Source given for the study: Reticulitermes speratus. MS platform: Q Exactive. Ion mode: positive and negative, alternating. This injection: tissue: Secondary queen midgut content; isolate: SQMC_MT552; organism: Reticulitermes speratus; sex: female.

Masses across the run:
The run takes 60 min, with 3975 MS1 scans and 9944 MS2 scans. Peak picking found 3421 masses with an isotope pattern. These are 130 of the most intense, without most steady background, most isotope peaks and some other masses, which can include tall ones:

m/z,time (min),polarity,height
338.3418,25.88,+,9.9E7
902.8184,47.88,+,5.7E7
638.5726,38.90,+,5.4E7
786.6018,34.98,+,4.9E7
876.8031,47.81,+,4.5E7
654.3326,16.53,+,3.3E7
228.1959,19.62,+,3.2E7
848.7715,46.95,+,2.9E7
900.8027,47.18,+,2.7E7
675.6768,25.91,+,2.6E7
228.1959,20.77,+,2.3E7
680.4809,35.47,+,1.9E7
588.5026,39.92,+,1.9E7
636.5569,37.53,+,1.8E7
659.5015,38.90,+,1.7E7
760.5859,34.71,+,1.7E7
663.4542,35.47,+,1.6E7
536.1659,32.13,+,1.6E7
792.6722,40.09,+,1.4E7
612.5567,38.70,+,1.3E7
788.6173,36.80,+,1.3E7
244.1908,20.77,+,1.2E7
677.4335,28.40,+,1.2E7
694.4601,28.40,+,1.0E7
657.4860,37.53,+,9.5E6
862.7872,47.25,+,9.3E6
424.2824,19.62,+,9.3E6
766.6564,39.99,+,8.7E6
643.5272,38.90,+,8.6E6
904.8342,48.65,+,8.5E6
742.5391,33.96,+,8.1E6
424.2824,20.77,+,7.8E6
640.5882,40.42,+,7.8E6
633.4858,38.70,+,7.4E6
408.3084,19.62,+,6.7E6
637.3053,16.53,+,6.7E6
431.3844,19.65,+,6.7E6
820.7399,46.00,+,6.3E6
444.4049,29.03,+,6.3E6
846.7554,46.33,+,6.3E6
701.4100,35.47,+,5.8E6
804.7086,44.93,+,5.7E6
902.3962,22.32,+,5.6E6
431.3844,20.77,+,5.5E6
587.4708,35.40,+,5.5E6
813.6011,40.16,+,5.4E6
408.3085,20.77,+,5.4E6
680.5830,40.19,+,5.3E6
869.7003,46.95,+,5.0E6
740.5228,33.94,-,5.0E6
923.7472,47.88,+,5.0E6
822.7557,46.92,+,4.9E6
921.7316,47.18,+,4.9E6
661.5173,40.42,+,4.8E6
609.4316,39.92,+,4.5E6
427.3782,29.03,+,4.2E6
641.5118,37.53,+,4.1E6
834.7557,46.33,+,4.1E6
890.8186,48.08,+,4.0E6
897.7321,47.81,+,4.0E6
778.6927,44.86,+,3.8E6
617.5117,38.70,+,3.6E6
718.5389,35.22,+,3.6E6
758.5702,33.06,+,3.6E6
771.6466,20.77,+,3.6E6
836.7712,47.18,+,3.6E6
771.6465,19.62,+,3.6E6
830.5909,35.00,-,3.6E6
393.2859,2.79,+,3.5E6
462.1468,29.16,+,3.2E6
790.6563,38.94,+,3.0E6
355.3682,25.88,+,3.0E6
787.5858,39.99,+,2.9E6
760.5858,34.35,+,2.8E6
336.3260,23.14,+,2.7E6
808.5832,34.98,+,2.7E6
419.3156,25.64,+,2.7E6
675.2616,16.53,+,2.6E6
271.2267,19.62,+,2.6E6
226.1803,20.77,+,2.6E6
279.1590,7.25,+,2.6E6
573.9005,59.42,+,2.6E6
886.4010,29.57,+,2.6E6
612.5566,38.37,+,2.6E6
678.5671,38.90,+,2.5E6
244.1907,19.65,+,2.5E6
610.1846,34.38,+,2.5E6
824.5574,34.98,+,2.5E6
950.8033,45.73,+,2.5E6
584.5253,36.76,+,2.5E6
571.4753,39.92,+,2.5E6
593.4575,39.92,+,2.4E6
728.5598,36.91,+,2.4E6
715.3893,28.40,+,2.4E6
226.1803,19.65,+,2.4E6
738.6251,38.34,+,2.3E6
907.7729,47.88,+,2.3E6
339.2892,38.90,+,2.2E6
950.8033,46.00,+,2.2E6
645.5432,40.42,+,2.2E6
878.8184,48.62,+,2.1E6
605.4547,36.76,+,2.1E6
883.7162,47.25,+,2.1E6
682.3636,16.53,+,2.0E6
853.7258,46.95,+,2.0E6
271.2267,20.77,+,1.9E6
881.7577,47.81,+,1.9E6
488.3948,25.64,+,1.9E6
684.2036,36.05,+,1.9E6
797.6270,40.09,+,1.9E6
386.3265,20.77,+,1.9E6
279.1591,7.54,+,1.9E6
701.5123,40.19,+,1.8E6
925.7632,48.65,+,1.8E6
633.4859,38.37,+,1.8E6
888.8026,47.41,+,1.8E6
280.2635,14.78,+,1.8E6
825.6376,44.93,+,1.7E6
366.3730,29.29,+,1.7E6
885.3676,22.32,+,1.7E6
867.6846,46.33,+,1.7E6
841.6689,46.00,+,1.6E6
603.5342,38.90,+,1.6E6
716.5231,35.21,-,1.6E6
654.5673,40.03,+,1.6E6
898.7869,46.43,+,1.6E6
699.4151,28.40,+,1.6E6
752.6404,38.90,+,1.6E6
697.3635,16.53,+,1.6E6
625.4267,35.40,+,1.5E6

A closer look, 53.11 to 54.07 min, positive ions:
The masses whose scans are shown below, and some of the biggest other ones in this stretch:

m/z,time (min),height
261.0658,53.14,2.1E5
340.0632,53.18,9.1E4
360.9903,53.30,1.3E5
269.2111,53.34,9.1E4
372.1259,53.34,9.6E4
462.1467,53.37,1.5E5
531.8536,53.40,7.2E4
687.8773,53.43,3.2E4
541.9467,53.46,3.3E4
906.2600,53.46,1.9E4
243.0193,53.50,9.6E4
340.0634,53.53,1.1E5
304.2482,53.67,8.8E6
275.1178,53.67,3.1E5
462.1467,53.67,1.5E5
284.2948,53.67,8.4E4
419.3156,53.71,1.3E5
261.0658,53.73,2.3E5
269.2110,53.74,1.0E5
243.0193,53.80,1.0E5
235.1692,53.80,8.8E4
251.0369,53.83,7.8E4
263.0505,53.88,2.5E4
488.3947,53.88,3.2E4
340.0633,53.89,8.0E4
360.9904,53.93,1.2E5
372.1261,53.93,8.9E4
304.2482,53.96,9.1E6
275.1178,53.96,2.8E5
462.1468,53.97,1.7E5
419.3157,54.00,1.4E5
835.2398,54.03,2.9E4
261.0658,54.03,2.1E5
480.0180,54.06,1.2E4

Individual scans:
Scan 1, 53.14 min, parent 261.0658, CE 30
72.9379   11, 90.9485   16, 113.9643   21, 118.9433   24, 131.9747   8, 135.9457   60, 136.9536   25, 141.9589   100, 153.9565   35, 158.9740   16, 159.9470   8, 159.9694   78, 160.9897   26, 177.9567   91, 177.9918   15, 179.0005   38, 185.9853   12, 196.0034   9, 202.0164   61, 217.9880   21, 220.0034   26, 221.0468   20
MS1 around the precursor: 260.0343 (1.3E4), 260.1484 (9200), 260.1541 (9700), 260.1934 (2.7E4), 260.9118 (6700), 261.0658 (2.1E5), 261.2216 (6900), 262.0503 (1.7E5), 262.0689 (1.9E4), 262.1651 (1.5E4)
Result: Reads as iron adduct ion (FeC9H19NO4+). Confidence 0.83.

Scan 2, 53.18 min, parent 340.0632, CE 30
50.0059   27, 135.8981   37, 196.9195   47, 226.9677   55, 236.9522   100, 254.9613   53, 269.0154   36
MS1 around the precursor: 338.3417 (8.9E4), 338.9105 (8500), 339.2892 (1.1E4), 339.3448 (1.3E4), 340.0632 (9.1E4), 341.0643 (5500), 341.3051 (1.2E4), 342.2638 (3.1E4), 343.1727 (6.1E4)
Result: Reads as inorganic or metal-containing ion. Confidence 0.65.

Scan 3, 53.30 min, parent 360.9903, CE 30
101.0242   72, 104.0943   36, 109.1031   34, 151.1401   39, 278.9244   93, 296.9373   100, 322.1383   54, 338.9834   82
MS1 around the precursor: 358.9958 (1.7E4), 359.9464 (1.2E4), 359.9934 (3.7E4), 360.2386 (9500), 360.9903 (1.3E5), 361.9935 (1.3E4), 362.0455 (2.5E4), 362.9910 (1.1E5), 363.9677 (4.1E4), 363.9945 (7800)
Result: Reads as inorganic or metal-containing ion. A better scan would help confirm this. Confidence 0.78.

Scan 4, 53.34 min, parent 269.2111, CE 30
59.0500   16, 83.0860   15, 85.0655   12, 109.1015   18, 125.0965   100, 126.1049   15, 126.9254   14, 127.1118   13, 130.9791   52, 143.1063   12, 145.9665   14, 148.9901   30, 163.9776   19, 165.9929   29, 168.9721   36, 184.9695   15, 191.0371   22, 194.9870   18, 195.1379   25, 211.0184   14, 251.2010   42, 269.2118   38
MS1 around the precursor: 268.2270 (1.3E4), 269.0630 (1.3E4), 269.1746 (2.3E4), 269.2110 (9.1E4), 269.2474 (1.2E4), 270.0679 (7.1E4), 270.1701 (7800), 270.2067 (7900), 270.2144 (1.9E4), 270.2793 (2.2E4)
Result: The ion is C16H29O3+. Another ion of the same compound would help confirm this.

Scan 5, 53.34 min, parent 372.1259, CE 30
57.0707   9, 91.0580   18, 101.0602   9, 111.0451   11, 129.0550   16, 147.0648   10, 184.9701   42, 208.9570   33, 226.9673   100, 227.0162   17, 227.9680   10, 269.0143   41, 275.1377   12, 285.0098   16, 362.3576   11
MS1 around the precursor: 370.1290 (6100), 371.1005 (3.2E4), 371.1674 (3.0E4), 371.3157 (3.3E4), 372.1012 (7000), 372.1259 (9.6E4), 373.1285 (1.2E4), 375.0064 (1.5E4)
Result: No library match. Ranked ion formulas (unconfirmed): C14H23NNaO9+, score 0.19.

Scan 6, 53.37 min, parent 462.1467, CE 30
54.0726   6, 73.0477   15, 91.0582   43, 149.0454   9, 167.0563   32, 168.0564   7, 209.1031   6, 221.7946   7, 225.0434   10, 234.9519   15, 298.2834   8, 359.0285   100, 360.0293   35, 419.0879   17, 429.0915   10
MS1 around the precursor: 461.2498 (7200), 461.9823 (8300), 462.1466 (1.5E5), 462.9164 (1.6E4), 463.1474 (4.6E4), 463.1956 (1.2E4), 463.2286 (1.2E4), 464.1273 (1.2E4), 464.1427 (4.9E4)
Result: Reads as siloxane background ion. Confidence 0.95.

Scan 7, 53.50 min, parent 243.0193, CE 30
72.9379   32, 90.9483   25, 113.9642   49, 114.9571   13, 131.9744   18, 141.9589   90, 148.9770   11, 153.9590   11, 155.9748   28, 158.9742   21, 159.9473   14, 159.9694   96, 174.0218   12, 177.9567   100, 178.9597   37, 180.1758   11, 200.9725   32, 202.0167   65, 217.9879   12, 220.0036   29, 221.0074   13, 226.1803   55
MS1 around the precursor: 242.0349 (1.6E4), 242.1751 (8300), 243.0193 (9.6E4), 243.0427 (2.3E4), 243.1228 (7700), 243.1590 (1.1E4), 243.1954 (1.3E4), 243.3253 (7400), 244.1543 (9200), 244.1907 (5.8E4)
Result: Reads as inorganic or metal-containing ion. Confidence 0.80.

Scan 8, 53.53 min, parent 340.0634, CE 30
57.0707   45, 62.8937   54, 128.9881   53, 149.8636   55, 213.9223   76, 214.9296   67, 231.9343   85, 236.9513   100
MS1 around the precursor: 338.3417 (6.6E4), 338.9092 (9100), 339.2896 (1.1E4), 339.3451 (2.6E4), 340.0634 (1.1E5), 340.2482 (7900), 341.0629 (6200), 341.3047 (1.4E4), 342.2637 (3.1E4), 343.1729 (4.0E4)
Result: Reads as inorganic or metal-containing ion. Confidence 0.65.

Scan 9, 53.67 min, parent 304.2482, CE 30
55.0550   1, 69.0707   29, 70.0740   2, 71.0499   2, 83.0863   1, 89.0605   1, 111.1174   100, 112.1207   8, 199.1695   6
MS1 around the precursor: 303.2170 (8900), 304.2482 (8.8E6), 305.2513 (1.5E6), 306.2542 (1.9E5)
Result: [M+NH4]+ of C16H30O4, probably 2,2,4-Trimethyl-1,3-pentadienol diisobutyrate, CC(C)C(=O)OCC(C)(C)C(OC(=O)C(C)C)C(C)C. Confidence 0.87. Class: Carboxylic acids and derivatives.
Possible structures for C16H30O4 [M+NH4]+ (probability): 2,2,4-Trimethyl-1,3-pentadienol diisobutyrate, CC(C)C(=O)OCC(C)(C)C(OC(=O)C(C)C)C(C)C 87%; (3-butanoyloxy-2,2,4-trimethylpentyl) butanoate, CCCC(=O)OCC(C)(C)C(OC(=O)CCC)C(C)C 4%; other 9%
Fragment ions: 69.0707 C5H9+; 111.1174 C8H15+; 199.1695 C12H23O2+

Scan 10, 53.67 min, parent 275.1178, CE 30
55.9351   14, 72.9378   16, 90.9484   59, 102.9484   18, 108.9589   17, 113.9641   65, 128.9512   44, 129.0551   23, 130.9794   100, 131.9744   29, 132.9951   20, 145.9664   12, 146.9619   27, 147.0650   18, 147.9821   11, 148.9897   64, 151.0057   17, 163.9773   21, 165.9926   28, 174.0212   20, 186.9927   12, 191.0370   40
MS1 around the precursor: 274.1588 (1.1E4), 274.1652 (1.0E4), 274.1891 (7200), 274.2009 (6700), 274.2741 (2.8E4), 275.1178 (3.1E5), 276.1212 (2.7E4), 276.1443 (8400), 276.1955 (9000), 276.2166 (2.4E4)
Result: Reads as iron adduct ion (FeC11H25NO3+). Confidence 0.91.

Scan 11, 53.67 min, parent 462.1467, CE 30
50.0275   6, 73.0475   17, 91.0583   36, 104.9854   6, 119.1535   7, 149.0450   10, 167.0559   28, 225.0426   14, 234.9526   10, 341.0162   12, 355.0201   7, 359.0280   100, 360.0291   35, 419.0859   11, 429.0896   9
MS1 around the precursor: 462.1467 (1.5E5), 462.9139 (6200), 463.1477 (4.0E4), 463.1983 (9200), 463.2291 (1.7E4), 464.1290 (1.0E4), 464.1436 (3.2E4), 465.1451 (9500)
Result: Reads as siloxane background ion. Confidence 0.95.

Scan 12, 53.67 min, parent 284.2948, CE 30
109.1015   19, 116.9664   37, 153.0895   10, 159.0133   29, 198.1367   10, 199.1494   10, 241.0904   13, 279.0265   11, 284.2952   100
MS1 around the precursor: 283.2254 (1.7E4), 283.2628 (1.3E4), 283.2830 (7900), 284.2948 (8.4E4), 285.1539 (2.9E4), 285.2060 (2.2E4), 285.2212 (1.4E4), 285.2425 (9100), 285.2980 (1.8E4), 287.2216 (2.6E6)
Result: Best ion formula, uncertain: C18H38NO+.

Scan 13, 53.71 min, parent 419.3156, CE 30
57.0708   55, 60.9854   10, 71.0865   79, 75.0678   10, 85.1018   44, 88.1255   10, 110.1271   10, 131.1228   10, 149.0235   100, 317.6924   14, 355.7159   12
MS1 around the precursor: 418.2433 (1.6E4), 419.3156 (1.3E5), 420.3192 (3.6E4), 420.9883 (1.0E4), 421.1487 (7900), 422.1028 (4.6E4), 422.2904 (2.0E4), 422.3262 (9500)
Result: Likely formula C26H42O4 ([M+H]+, ion C26H43O4+). Confidence 0.96.
Fragment ions: 57.0708 C4H9+; 71.0865 C5H11+; 85.1018 C6H13+; 149.0235 C8H5O3+

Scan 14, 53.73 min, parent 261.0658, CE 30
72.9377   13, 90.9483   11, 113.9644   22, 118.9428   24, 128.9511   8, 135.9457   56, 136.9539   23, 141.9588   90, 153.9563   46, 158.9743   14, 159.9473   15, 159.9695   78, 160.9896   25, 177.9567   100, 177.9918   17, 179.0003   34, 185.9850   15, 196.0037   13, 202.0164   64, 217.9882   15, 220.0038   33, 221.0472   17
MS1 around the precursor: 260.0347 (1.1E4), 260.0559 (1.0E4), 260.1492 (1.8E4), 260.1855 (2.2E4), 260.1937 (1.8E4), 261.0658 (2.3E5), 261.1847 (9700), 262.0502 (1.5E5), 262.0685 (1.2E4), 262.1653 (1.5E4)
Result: Reads as iron adduct ion (FeC9H19NO4+). Confidence 0.83.

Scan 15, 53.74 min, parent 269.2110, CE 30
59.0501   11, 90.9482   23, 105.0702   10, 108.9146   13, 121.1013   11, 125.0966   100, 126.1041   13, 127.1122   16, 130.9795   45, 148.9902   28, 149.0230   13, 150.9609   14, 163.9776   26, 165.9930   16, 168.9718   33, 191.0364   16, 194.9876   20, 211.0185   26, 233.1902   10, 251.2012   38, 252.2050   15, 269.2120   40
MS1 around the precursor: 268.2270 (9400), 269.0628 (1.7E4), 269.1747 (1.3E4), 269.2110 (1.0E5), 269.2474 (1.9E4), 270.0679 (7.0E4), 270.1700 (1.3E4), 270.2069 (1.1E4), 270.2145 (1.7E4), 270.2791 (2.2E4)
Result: The ion is C16H29O3+. Another ion of the same compound would help confirm this. Some main peaks are unassigned, so the spectrum may be mixed.

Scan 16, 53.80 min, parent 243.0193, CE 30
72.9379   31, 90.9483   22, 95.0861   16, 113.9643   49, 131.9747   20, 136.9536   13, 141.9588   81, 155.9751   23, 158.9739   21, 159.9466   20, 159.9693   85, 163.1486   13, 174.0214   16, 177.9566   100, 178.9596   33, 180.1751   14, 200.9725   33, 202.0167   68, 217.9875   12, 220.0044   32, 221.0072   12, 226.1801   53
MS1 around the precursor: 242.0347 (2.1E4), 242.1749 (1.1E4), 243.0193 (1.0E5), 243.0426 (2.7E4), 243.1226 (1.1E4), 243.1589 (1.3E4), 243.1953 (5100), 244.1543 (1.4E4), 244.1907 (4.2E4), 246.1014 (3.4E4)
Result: Reads as inorganic or metal-containing ion. Confidence 0.80.

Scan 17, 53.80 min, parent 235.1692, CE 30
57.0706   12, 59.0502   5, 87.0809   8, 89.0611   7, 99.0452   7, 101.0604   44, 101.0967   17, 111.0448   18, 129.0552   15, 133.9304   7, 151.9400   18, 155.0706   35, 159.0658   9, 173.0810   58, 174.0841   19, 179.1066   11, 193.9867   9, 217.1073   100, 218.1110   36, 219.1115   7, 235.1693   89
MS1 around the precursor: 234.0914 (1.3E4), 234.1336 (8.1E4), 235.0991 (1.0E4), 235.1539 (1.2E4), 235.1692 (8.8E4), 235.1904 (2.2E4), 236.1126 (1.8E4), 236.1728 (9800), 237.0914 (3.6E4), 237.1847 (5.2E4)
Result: Best ion formula, uncertain: C15H23O2+. The call may need more than this one scan. Some main peaks are unassigned, so the spectrum may be mixed.

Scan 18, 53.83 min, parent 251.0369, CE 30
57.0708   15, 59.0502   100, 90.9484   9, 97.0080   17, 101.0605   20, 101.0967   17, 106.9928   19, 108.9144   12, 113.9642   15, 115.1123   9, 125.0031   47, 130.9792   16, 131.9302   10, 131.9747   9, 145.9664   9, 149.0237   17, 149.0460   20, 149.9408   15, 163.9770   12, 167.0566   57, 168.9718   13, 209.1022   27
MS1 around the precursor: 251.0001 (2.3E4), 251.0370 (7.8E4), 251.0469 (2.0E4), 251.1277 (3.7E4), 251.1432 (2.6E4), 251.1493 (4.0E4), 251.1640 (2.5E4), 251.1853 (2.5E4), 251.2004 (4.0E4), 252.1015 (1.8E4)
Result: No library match. No formula scored well. The spectrum may be mixed.

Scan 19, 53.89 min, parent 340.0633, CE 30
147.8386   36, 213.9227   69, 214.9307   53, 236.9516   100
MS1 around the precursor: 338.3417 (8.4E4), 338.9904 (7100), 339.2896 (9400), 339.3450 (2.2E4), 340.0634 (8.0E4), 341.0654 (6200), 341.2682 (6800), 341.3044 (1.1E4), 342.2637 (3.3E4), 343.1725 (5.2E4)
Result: Reads as inorganic or metal-containing ion. Confidence 0.80.

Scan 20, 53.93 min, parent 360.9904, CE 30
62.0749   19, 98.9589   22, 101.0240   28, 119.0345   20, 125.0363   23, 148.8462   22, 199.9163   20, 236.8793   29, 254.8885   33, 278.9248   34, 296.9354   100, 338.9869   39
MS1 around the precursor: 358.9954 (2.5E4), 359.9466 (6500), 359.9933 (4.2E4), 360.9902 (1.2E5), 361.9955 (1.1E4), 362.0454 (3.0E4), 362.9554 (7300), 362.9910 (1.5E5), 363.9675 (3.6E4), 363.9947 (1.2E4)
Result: Reads as inorganic or metal-containing ion. Confidence 0.80.

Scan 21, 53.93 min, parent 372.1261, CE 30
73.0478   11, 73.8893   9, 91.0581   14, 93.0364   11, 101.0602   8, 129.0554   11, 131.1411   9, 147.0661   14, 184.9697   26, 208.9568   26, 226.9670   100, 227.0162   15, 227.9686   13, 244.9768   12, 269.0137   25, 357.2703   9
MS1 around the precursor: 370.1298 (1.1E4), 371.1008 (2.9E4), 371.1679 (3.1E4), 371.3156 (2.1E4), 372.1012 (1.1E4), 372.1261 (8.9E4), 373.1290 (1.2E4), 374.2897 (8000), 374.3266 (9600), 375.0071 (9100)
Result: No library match. No formula scored well.

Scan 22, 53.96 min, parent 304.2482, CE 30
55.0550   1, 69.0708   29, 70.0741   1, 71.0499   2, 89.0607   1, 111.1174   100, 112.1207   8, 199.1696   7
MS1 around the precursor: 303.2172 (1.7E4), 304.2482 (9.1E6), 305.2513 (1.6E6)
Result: [M+NH4]+ of C16H30O4, probably 2,2,4-Trimethyl-1,3-pentadienol diisobutyrate, CC(C)C(=O)OCC(C)(C)C(OC(=O)C(C)C)C(C)C. Confidence 0.87.
Possible structures for C16H30O4 [M+NH4]+ (probability): 2,2,4-Trimethyl-1,3-pentadienol diisobutyrate, CC(C)C(=O)OCC(C)(C)C(OC(=O)C(C)C)C(C)C 87%; (3-butanoyloxy-2,2,4-trimethylpentyl) butanoate, CCCC(=O)OCC(C)(C)C(OC(=O)CCC)C(C)C 4%; other 9%
Fragment ions: 69.0708 C5H9+; 111.1174 C8H15+; 199.1696 C12H23O2+

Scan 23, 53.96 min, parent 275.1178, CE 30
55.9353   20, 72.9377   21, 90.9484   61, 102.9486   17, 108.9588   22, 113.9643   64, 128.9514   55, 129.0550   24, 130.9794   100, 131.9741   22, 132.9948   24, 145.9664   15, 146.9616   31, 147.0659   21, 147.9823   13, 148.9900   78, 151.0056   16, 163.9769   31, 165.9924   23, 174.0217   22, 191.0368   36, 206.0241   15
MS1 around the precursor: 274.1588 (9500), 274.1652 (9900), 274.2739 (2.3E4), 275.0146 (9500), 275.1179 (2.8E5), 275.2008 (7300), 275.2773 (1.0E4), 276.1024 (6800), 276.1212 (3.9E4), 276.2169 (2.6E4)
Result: Reads as iron adduct ion (FeC11H25NO3+). Confidence 0.91.

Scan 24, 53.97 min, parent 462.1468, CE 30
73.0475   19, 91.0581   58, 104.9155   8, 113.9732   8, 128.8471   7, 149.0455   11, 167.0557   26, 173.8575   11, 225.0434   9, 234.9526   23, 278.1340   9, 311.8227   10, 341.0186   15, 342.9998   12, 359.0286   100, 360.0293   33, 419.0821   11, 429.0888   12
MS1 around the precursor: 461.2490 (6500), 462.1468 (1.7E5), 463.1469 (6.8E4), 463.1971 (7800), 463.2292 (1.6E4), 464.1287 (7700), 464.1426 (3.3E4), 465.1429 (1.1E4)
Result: Reads as siloxane background ion. Confidence 0.95.

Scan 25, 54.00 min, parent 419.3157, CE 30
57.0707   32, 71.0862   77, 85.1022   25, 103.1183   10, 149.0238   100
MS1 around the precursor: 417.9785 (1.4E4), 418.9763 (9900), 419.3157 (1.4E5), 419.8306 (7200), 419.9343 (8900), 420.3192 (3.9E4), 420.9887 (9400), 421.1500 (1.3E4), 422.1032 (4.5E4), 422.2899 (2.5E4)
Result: Likely formula C26H42O4 ([M+H]+, ion C26H43O4+). Confidence 0.98. Class: Benzene and substituted derivatives.
Fragment ions: 57.0707 C4H9+; 71.0862 C5H11+; 85.1022 C6H13+; 149.0238 C8H5O3+

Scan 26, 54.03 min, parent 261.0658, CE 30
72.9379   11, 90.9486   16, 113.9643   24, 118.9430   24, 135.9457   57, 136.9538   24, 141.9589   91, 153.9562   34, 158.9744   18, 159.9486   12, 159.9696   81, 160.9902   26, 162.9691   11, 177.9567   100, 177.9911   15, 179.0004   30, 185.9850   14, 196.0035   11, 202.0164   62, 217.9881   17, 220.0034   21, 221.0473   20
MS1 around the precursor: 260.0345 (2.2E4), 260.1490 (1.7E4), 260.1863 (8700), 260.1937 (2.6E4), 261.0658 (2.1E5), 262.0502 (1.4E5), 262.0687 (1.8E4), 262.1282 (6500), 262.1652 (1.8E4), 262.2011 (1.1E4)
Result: Reads as iron adduct ion (FeC9H19NO4+). Confidence 0.83.

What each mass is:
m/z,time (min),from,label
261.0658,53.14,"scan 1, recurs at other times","probably an iron adduct ion (perhaps background, or a peak's tail)"
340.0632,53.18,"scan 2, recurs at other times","probably an inorganic or metal-containing ion (perhaps background, or a peak's tail)"
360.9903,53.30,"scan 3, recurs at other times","probably an inorganic or metal-containing ion (perhaps background, or a peak's tail)"
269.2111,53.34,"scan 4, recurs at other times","probably C16H29O3+ (perhaps background, or a peak's tail)"
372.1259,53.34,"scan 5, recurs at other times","unknown (perhaps background, or a peak's tail)"
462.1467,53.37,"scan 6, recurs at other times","probably a siloxane background ion (perhaps background, or a peak's tail)"
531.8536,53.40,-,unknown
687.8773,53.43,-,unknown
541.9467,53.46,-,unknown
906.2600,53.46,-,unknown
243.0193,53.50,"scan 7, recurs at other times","probably an inorganic or metal-containing ion (perhaps background, or a peak's tail)"
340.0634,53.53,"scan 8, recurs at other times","probably an inorganic or metal-containing ion (perhaps background, or a peak's tail)"
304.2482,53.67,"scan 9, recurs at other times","likely 2,2,4-Trimethyl-1,3-pentadienol diisobutyrate, C16H30O4 [M+NH4]+, usually a lab contaminant (perhaps background, or a peak's tail)"
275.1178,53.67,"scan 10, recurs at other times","probably an iron adduct ion (perhaps background, or a peak's tail)"
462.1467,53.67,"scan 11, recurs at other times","probably a siloxane background ion (perhaps background, or a peak's tail)"
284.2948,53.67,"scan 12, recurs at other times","tentatively C18H38NO+ (perhaps background, or a peak's tail)"
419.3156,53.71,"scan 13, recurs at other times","probably C26H42O4 [M+H]+ (perhaps background, or a peak's tail)"
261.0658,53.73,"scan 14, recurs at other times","probably an iron adduct ion (perhaps background, or a peak's tail)"
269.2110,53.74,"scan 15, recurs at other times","probably C16H29O3+ (the spectrum may be mixed) (perhaps background, or a peak's tail)"
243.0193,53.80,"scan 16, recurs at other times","probably an inorganic or metal-containing ion (perhaps background, or a peak's tail)"
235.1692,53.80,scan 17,tentatively C15H23O2+ (the spectrum may be mixed)
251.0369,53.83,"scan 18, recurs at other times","unknown (perhaps background, or a peak's tail)"
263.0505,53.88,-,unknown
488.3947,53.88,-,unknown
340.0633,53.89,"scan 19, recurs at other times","probably an inorganic or metal-containing ion (perhaps background, or a peak's tail)"
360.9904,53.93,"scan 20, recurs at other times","probably an inorganic or metal-containing ion (perhaps background, or a peak's tail)"
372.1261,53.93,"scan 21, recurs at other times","unknown (perhaps background, or a peak's tail)"
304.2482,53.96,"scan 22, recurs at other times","likely 2,2,4-Trimethyl-1,3-pentadienol diisobutyrate, C16H30O4 [M+NH4]+, usually a lab contaminant (perhaps background, or a peak's tail)"
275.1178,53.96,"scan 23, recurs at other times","probably an iron adduct ion (perhaps background, or a peak's tail)"
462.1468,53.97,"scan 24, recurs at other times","probably a siloxane background ion (perhaps background, or a peak's tail)"
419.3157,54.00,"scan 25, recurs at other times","probably C26H42O4 [M+H]+ (perhaps background, or a peak's tail)"
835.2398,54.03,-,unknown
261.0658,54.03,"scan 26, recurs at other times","probably an iron adduct ion (perhaps background, or a peak's tail)"
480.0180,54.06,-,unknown